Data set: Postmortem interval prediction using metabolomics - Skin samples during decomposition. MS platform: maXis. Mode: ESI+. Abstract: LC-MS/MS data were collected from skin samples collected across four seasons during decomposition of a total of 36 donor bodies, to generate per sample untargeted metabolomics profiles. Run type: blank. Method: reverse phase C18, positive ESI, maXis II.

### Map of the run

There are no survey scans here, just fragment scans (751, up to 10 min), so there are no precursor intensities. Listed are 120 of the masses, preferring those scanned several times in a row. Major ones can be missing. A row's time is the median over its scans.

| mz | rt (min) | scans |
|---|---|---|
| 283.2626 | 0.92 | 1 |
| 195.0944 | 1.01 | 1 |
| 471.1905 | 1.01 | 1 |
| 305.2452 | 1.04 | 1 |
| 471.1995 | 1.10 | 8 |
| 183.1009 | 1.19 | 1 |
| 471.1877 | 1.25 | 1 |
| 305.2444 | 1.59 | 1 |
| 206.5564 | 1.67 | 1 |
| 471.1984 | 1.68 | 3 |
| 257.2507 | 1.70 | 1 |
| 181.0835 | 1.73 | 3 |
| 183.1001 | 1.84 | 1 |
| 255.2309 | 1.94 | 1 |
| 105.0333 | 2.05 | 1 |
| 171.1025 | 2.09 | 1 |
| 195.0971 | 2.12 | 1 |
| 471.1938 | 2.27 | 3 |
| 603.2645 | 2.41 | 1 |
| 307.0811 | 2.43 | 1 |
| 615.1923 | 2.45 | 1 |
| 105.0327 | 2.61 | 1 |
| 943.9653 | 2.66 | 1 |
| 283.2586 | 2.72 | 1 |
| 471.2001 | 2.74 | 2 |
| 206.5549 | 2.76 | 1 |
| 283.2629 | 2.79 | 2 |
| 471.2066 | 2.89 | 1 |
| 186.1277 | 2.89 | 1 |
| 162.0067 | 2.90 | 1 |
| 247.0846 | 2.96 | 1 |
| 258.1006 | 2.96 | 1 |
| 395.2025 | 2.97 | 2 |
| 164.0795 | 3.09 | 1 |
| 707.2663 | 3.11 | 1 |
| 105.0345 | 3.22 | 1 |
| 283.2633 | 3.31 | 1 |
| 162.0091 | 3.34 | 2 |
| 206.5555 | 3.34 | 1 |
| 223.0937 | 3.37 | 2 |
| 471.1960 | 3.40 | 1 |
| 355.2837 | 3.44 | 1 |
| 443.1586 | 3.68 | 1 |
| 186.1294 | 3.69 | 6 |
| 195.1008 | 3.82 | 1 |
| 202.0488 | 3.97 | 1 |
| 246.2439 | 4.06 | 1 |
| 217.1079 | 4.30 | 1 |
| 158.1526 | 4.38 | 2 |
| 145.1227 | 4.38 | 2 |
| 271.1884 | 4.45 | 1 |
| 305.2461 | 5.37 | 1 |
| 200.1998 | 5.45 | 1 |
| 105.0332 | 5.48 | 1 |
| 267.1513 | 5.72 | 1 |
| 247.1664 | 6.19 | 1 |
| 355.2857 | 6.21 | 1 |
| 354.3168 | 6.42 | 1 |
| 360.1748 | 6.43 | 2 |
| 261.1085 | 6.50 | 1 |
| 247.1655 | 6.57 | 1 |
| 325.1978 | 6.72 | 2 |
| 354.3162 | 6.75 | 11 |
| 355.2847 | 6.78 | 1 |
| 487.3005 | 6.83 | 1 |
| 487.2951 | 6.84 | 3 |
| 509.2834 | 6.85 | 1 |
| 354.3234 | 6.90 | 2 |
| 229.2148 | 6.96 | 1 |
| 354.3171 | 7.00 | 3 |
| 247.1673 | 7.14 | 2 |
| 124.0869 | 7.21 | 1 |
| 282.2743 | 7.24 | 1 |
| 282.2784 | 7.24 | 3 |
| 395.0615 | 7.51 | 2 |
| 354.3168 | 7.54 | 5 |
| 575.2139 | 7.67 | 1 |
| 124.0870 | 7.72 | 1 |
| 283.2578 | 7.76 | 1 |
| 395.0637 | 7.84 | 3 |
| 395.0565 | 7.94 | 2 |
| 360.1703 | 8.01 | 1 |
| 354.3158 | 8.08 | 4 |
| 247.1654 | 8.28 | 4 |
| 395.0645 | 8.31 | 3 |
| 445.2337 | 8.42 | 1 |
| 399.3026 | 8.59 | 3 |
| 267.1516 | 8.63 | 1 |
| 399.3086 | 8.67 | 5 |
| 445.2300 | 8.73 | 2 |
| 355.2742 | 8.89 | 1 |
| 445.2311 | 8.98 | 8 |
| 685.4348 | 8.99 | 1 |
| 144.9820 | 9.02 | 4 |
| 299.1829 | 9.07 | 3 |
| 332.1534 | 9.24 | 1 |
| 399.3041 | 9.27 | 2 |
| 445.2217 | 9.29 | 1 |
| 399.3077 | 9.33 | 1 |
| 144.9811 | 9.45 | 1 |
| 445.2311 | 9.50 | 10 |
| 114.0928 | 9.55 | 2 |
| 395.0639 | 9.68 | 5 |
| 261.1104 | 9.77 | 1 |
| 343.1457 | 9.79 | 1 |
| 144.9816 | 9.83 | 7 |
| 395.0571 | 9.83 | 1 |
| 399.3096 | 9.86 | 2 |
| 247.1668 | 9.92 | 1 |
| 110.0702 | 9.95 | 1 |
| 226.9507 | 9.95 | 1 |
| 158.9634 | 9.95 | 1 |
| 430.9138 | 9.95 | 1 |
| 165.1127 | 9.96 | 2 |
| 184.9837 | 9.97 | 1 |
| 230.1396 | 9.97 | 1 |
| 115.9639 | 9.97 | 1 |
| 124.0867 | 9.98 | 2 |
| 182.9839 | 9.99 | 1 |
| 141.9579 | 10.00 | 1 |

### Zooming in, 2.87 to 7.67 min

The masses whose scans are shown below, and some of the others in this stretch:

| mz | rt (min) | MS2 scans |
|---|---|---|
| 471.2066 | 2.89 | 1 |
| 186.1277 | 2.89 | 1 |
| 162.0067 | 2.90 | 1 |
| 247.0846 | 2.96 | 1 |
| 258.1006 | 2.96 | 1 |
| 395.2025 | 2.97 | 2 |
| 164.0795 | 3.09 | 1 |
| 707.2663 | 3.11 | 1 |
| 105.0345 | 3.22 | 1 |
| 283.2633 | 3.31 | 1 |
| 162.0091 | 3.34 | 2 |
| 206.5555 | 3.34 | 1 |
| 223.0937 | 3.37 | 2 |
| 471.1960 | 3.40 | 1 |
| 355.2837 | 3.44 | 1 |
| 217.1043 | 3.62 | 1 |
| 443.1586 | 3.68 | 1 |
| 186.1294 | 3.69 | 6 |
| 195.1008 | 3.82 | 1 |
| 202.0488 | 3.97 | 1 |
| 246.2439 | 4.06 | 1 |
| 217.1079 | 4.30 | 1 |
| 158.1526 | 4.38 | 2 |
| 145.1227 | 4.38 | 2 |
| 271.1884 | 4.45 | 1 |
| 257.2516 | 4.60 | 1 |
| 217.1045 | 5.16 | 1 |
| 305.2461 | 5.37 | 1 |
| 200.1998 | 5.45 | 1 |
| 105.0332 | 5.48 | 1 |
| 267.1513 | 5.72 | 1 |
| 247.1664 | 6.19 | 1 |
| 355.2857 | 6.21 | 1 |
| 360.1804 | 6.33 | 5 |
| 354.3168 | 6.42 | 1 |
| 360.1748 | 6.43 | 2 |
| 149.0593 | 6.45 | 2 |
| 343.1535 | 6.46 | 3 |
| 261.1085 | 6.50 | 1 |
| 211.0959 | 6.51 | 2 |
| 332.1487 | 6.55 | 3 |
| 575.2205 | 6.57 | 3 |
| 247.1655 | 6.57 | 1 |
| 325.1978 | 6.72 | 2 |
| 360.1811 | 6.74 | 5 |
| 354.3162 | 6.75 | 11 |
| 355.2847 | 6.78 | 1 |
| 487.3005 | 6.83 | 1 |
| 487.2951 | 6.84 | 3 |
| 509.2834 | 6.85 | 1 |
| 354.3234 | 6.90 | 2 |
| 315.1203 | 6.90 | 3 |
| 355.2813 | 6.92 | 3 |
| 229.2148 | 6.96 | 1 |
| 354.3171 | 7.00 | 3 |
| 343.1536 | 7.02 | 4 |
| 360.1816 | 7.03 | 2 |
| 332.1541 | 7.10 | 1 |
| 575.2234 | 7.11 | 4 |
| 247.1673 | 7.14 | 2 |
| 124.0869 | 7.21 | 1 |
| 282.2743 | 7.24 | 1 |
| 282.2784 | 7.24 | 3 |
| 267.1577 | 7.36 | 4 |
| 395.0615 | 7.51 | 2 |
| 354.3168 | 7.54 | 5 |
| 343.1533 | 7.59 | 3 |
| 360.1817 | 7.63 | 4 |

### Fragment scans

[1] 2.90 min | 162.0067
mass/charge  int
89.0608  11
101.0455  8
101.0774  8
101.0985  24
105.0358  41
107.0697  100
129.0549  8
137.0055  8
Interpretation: No annotation.

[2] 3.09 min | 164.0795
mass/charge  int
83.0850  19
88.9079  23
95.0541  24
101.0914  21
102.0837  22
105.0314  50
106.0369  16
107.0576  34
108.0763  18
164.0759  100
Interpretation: Tentative composition C10H11O2+. The selected precursor is its M+1 isotope peak.

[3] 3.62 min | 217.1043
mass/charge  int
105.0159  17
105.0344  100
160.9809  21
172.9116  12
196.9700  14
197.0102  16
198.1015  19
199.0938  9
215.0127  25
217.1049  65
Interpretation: Candidate ion formulas, none certain: C9H14N4NaO+, score 0.13.

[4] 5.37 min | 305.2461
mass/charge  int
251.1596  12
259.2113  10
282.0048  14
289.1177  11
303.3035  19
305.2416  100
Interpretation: Tentative composition C18H34NaO2+. Another ion of the same compound would help confirm this.

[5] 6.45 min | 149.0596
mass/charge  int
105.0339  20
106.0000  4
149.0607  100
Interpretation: Ion formula C9H9O2+; adduct and structure open. A better scan would help confirm this. (p = 0.98).
Peaks: 149.0607 C9H9O2+ (precursor); 105.0339 C7H5O+ (C2H4O lost)
Chance of each structure: Cinnamic acid, O=C(O)C=Cc1ccccc1 as [M+H]+, p=0.21; Vinyl benzoate, C=COC(=O)c1ccccc1 as [M+H]+, p=0.07; 2-Hydroxyethyl benzoate, O=C(OCCO)c1ccccc1 as [M+H-H2O]+, p=0.05; 2-phenyl-1,3-dioxolan-2-ol, OC1(c2ccccc2)OCCO1 as [M+H-H2O]+, p=0.03; other, p=0.64

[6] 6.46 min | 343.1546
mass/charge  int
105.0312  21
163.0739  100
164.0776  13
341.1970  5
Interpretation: [M+H]+ of C20H22O5; best candidate, uncertain: Di(propylene glycol) dibenzoate, CC(COCC(C)OC(=O)c1ccccc1)OC(=O)c1ccccc1. A better scan would help confirm this. (p = 0.56).
Peaks: 163.0739 C10H11O2+
Chance of each structure for C20H22O5 [M+H]+: Di(propylene glycol) dibenzoate, CC(COCC(C)OC(=O)c1ccccc1)OC(=O)c1ccccc1, p=0.56; 2-(2-benzoyloxypropoxy)propyl benzoate, CC(COC(=O)c1ccccc1)OCC(C)OC(=O)c1ccccc1, p=0.06; 3-(3-benzoyloxypropoxy)propyl benzoate, O=C(OCCCOCCCOC(=O)c1ccccc1)c1ccccc1, p=0.06; other, p=0.32

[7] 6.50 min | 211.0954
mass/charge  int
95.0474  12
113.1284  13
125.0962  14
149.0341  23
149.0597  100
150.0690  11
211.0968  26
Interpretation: Tentative composition C11H15O4+. (p = 0.87).
Peaks: 211.0968 C11H15O4+ (precursor); 149.0597 C9H9O2+ (C2H6O2 lost); 125.0962 C8H13O+ (C3H2O3 lost); 95.0474 C6H7O+

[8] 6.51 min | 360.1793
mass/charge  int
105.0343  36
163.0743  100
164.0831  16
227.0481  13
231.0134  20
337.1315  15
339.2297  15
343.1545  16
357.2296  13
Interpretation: [M+NH4]+ of C20H22O5; best candidate, uncertain: Di(propylene glycol) dibenzoate, CC(COCC(C)OC(=O)c1ccccc1)OC(=O)c1ccccc1. (p = 0.59). Class: Benzene and substituted derivatives.
Peaks: 343.1545 C20H23O5+ (NH3 lost); 163.0743 C10H11O2+; 105.0343 C7H5O+
Chance of each structure for C20H22O5 [M+NH4]+: Di(propylene glycol) dibenzoate, CC(COCC(C)OC(=O)c1ccccc1)OC(=O)c1ccccc1, p=0.59; 2-(2-benzoyloxypropoxy)propyl benzoate, CC(COC(=O)c1ccccc1)OCC(C)OC(=O)c1ccccc1, p=0.14; 2-(1-benzoyloxypropan-2-yloxy)propyl benzoate, CC(COC(=O)c1ccccc1)OC(C)COC(=O)c1ccccc1, p=0.06; 3-(3-benzoyloxypropoxy)propyl benzoate, O=C(OCCCOCCCOC(=O)c1ccccc1)c1ccccc1, p=0.04; other, p=0.17

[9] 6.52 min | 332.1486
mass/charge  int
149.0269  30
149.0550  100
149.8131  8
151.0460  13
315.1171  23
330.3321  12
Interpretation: Tentative composition C18H22NO5+. A better scan would help confirm this.

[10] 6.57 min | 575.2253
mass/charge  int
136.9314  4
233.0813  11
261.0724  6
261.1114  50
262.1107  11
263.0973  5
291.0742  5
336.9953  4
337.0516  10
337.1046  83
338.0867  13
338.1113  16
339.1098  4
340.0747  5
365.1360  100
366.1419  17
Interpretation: Likely formula C31H36O9 ([M+Na]+, ion C31H36NaO9+). (p = 0.77).
Peaks: 339.1098 C16H19O8+; 337.0516 C13H14NaO9+; 291.0742 C11H15O9+; 233.0813 C13H13O4+

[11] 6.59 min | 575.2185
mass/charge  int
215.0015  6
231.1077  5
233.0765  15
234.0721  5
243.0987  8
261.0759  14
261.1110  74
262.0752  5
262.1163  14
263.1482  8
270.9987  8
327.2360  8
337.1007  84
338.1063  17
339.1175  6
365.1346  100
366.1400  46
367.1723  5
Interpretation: Likely formula C31H36O9 ([M+Na]+, ion C31H36NaO9+). A better scan would help confirm this. (p = 0.74).
Peaks: 339.1175 C18H20NaO5+; 263.1482 C12H23O6+; 243.0987 C13H16NaO3+; 233.0765 C11H14NaO4+

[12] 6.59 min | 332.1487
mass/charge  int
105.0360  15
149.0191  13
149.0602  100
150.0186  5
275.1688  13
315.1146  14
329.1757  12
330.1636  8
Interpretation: Ion formula C18H22NO5+; adduct and structure open. A better scan would help confirm this. (p = 0.96).
Peaks: 150.0186 C7H4NO3+; 149.0602 C9H9O2+

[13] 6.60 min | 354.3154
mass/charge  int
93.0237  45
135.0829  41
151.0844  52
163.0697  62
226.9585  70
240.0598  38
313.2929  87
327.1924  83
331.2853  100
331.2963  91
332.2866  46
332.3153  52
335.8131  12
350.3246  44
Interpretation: Tentative composition C23H41NNa+. Another ion of the same compound would help confirm this. Some main peaks are unassigned, so the spectrum may be mixed.

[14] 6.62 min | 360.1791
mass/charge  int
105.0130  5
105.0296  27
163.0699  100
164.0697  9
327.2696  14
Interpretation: Tentative composition C20H26NO5+. A better scan would help confirm this. Some main peaks are unassigned, so the spectrum may be mixed.

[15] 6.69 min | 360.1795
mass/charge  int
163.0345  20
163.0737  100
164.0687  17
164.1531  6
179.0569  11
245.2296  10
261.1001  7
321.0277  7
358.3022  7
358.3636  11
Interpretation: Tentatively Di(propylene glycol) dibenzoate, CC(COCC(C)OC(=O)c1ccccc1)OC(=O)c1ccccc1 or a related isomer (C20H22O5, [M+NH4]+). (p = 0.53).
Peaks: 163.0737 C10H11O2+
Chance of each structure for C20H22O5 [M+NH4]+: Di(propylene glycol) dibenzoate, CC(COCC(C)OC(=O)c1ccccc1)OC(=O)c1ccccc1, p=0.48; other, p=0.52

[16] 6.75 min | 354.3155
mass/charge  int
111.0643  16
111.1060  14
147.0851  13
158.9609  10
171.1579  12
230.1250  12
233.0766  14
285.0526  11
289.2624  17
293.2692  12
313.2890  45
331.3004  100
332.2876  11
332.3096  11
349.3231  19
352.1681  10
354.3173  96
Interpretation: Tentative composition C23H41NNa+. Another ion of the same compound would help confirm this.

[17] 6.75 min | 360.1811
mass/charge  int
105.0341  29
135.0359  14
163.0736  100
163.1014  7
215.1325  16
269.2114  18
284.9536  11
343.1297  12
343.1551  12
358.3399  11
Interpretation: Ion formula C20H26NO5+; adduct and structure open. A better scan would help confirm this. Some main peaks are unassigned, so the spectrum may be mixed.

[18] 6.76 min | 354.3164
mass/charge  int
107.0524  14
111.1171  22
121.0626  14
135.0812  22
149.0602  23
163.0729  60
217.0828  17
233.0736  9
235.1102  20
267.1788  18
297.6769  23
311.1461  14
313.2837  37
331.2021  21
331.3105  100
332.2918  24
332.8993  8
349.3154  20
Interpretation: Tentative composition C23H41NNa+. Another ion of the same compound would help confirm this. Some main peaks are unassigned, so the spectrum may be mixed.

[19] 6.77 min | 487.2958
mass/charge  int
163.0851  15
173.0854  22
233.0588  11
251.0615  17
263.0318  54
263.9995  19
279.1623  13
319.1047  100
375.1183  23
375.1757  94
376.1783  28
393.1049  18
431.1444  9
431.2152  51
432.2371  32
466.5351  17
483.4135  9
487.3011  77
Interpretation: Tentative composition C29H44O4P+. A better scan would help confirm this.

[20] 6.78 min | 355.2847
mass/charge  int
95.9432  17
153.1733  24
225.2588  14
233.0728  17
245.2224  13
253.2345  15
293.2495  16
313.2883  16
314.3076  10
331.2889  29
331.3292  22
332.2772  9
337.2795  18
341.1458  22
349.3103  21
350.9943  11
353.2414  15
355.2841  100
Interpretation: Tentative composition C21H39O4+. A better scan would help confirm this. Some main peaks are unassigned, so the spectrum may be mixed.

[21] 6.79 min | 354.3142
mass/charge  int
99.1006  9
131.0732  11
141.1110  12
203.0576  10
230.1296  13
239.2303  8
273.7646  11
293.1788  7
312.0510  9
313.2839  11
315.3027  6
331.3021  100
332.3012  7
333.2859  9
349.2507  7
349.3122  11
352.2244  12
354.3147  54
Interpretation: Tentative composition C23H41NNa+. Another ion of the same compound would help confirm this. Some main peaks are unassigned, so the spectrum may be mixed.

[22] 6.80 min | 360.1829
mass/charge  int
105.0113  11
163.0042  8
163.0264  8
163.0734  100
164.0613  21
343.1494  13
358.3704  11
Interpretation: Ion formula C20H26NO5+; adduct and structure open. A better scan would help confirm this. Some main peaks are unassigned, so the spectrum may be mixed.

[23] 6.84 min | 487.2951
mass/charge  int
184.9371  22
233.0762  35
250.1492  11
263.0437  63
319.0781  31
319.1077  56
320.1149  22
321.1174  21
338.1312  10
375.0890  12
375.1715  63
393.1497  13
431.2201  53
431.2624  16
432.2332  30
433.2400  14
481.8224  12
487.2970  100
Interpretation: Tentative composition C29H44O4P+. A better scan would help confirm this. Some main peaks are unassigned, so the spectrum may be mixed.

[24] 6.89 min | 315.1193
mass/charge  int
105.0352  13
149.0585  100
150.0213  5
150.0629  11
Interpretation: [M+H]+ of C18H18O5; best candidate, uncertain: Diethylene glycol dibenzoate, O=C(OCCOCCOC(=O)c1ccccc1)c1ccccc1. A better scan would help confirm this. (p = 0.62).
Peaks: 149.0585 C9H9O2+; 105.0352 C7H5O+
Chance of each structure for C18H18O5 [M+H]+: Diethylene glycol dibenzoate, O=C(OCCOCCOC(=O)c1ccccc1)c1ccccc1, p=0.62; other, p=0.38

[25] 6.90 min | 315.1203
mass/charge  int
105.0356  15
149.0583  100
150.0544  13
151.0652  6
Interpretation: [M+H]+ of C18H18O5; best candidate, uncertain: Diethylene glycol dibenzoate, O=C(OCCOCCOC(=O)c1ccccc1)c1ccccc1. A better scan would help confirm this. (p = 0.62).
Peaks: 149.0583 C9H9O2+
Chance of each structure for C18H18O5 [M+H]+: Diethylene glycol dibenzoate, O=C(OCCOCCOC(=O)c1ccccc1)c1ccccc1, p=0.62; other, p=0.38

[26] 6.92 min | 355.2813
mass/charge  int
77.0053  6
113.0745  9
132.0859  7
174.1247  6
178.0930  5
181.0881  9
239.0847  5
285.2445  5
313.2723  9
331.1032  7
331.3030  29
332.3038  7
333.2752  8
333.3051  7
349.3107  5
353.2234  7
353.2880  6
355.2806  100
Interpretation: Tentative composition C21H39O4+. A better scan would help confirm this.

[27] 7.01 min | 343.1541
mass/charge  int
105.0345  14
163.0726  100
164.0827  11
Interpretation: Ion formula C20H23O5+; adduct and structure open. A better scan would help confirm this. Some main peaks are unassigned, so the spectrum may be mixed.

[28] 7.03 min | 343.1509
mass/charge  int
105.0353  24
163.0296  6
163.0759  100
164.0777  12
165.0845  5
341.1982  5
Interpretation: Tentatively Di(propylene glycol) dibenzoate, CC(COCC(C)OC(=O)c1ccccc1)OC(=O)c1ccccc1 or a related isomer (C20H22O5, [M+H]+). A better scan would help confirm this. (p = 0.67).
Peaks: 163.0759 C10H11O2+; 105.0353 C7H5O+
Chance of each structure for C20H22O5 [M+H]+: Di(propylene glycol) dibenzoate, CC(COCC(C)OC(=O)c1ccccc1)OC(=O)c1ccccc1, p=0.44; 3-(3-benzoyloxypropoxy)propyl benzoate, O=C(OCCCOCCCOC(=O)c1ccccc1)c1ccccc1, p=0.06; 2-(2-benzoyloxypropoxy)propyl benzoate, CC(COC(=O)c1ccccc1)OCC(C)OC(=O)c1ccccc1, p=0.05; other, p=0.45

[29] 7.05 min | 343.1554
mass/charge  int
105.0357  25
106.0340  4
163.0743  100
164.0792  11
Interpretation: [M+H]+ of C20H22O5; best candidate, uncertain: Di(propylene glycol) dibenzoate, CC(COCC(C)OC(=O)c1ccccc1)OC(=O)c1ccccc1. A better scan would help confirm this. (p = 0.56).
Peaks: 163.0743 C10H11O2+
Chance of each structure for C20H22O5 [M+H]+: Di(propylene glycol) dibenzoate, CC(COCC(C)OC(=O)c1ccccc1)OC(=O)c1ccccc1, p=0.56; 2-(2-benzoyloxypropoxy)propyl benzoate, CC(COC(=O)c1ccccc1)OCC(C)OC(=O)c1ccccc1, p=0.07; 3-(3-benzoyloxypropoxy)propyl benzoate, O=C(OCCCOCCCOC(=O)c1ccccc1)c1ccccc1, p=0.06; other, p=0.31

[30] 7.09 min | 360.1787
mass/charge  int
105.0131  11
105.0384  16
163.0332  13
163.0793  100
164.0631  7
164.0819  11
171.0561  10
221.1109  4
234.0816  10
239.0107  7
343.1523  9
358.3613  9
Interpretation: Tentative composition C20H26NO5+. A better scan would help confirm this. Some main peaks are unassigned, so the spectrum may be mixed.

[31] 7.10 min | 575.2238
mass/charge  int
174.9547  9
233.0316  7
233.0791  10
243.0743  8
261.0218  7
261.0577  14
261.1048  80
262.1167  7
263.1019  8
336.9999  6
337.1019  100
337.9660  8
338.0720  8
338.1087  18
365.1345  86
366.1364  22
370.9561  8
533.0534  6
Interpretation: Likely formula C31H36O9 ([M+Na]+, ion C31H36NaO9+). (p = 0.77).
Peaks: 337.1019 C18H18NaO5+; 263.1019 C16H16NaO2+; 233.0316 C8H9O8+

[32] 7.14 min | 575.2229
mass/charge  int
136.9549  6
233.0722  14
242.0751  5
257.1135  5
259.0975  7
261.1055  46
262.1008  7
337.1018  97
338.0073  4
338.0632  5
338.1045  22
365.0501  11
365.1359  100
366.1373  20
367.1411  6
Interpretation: Likely formula C31H36O9 ([M+Na]+, ion C31H36NaO9+). (p = 0.78).
Peaks: 337.1018 C18H18NaO5+; 259.0975 C15H15O4+; 257.1135 C14H18NaO3+

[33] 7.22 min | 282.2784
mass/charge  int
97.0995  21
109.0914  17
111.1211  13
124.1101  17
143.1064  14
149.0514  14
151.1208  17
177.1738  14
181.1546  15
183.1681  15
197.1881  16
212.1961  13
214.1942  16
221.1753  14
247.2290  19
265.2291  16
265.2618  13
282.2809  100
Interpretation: Tentative composition C18H36NO+.

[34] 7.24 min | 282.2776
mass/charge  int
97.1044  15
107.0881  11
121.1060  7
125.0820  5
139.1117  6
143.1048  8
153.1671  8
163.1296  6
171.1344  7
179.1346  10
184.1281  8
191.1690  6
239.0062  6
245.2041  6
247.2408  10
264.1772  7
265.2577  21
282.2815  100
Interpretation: Ion formula C18H36NO+; adduct and structure open. A better scan would help confirm this.

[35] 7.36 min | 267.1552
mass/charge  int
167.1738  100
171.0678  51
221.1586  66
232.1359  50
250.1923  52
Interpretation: Tentative composition C15H23O4+. A better scan would help confirm this.

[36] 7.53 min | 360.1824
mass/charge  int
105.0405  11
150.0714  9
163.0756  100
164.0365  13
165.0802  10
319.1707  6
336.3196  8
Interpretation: Tentatively Di(propylene glycol) dibenzoate, CC(COCC(C)OC(=O)c1ccccc1)OC(=O)c1ccccc1 or a related isomer (C20H22O5, [M+NH4]+). A better scan would help confirm this. (p = 0.58).
Peaks: 163.0756 C10H11O2+
Chance of each structure for C20H22O5 [M+NH4]+: Di(propylene glycol) dibenzoate, CC(COCC(C)OC(=O)c1ccccc1)OC(=O)c1ccccc1, p=0.26; 2-(2-benzoyloxypropoxy)propyl benzoate, CC(COC(=O)c1ccccc1)OCC(C)OC(=O)c1ccccc1, p=0.09; 2-(1-benzoyloxypropan-2-yloxy)propyl benzoate, CC(COC(=O)c1ccccc1)OC(C)COC(=O)c1ccccc1, p=0.08; 3-(3-benzoyloxypropoxy)propyl benzoate, O=C(OCCCOCCCOC(=O)c1ccccc1)c1ccccc1, p=0.06; other, p=0.51

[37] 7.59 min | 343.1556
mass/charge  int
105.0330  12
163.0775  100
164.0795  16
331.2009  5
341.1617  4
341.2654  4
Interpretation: Tentative composition C20H23O5+. A better scan would help confirm this. Some main peaks are unassigned, so the spectrum may be mixed.

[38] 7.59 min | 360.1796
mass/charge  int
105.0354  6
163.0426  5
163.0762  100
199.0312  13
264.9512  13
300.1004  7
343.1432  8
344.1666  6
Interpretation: Likely Di(propylene glycol) dibenzoate, CC(COCC(C)OC(=O)c1ccccc1)OC(=O)c1ccccc1 or a close isomer (C20H22O5, [M+NH4]+). A better scan would help confirm this. (p = 0.79).
Peaks: 163.0762 C10H11O2+
Chance of each structure for C20H22O5 [M+NH4]+: Di(propylene glycol) dibenzoate, CC(COCC(C)OC(=O)c1ccccc1)OC(=O)c1ccccc1, p=0.46; 2-(2-benzoyloxypropoxy)propyl benzoate, CC(COC(=O)c1ccccc1)OCC(C)OC(=O)c1ccccc1, p=0.19; 2-(1-benzoyloxypropan-2-yloxy)propyl benzoate, CC(COC(=O)c1ccccc1)OC(C)COC(=O)c1ccccc1, p=0.09; 3-(3-benzoyloxypropoxy)propyl benzoate, O=C(OCCCOCCCOC(=O)c1ccccc1)c1ccccc1, p=0.08; other, p=0.18

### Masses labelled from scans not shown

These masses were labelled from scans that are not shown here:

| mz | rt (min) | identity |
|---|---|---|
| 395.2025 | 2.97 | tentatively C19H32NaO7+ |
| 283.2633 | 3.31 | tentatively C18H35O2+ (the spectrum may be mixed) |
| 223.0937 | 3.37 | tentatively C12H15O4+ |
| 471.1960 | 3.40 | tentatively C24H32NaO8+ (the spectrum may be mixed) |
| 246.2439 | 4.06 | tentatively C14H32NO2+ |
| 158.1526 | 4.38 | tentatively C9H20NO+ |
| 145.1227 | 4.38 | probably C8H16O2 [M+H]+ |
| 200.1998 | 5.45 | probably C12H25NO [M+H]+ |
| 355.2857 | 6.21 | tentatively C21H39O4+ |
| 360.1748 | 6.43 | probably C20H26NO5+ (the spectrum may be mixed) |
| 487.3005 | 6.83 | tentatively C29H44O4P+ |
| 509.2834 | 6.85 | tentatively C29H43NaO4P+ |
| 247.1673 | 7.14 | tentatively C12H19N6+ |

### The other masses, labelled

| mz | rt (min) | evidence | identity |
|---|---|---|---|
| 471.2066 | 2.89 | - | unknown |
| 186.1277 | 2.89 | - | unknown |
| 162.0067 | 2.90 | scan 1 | unknown |
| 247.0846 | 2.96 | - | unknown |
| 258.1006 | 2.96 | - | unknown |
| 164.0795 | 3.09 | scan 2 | perhaps an isotope peak of C10H11O2+ |
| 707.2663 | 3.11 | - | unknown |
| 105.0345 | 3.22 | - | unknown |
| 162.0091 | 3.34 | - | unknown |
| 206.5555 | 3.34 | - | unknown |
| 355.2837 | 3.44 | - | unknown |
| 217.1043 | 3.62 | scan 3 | unknown |
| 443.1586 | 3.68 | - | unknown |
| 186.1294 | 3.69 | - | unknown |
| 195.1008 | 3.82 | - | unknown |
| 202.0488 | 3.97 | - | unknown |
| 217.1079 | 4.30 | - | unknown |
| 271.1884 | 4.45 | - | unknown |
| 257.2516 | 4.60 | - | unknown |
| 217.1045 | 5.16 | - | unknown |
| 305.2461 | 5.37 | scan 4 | tentatively C18H34NaO2+ |
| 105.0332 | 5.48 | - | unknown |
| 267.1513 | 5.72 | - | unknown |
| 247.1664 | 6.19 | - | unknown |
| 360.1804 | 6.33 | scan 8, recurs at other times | tentatively Di(propylene glycol) dibenzoate, C20H22O5 [M+NH4]+, usually a lab contaminant (perhaps background, or a peak's tail) |
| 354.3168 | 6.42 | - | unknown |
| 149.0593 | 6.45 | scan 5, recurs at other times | probably C9H9O2+ (perhaps background, or a peak's tail) |
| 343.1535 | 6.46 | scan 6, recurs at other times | tentatively Di(propylene glycol) dibenzoate, C20H22O5 [M+H]+, usually a lab contaminant (perhaps background, or a peak's tail) |
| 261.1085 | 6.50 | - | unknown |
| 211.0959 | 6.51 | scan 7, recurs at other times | tentatively C11H15O4+ (perhaps background, or a peak's tail) |
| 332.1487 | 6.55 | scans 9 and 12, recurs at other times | tentatively C18H22NO5+ (perhaps background, or a peak's tail) |
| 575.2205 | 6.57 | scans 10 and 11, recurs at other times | probably C31H36O9 [M+Na]+ (perhaps background, or a peak's tail) |
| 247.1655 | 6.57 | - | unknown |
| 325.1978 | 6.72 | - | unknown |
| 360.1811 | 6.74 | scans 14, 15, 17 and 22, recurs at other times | tentatively Di(propylene glycol) dibenzoate or an isomer, C20H22O5 [M+NH4]+, usually a lab contaminant (perhaps background, or a peak's tail) |
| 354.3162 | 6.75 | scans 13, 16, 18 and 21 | tentatively C23H41NNa+ (the spectrum may be mixed) |
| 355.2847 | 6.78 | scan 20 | tentatively C21H39O4+ (the spectrum may be mixed) |
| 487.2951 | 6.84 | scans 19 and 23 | tentatively C29H44O4P+ |
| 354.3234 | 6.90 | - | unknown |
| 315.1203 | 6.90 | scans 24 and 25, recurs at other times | tentatively Diethylene glycol dibenzoate, C18H18O5 [M+H]+, usually a lab contaminant (perhaps background, or a peak's tail) |
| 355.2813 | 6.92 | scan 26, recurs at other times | tentatively C21H39O4+ (perhaps background, or a peak's tail) |
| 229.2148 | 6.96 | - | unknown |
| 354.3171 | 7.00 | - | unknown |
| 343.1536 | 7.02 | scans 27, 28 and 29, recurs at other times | tentatively Di(propylene glycol) dibenzoate or an isomer, C20H22O5 [M+H]+, usually a lab contaminant (perhaps background, or a peak's tail) |
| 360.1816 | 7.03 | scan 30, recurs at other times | tentatively C20H26NO5+ (the spectrum may be mixed) (perhaps background, or a peak's tail) |
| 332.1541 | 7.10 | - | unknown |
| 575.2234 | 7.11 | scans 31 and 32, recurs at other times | probably C31H36O9 [M+Na]+ (perhaps background, or a peak's tail) |
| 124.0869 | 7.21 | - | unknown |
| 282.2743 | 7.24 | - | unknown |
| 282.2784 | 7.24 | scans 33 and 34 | tentatively C18H36NO+ |
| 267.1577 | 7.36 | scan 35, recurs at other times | tentatively C15H23O4+ (perhaps background, or a peak's tail) |
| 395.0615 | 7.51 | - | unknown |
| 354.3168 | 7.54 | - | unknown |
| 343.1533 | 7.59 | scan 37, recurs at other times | tentatively C20H23O5+ (the spectrum may be mixed) (perhaps background, or a peak's tail) |
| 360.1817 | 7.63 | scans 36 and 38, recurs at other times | likely Di(propylene glycol) dibenzoate or an isomer, C20H22O5 [M+NH4]+, usually a lab contaminant (perhaps background, or a peak's tail) |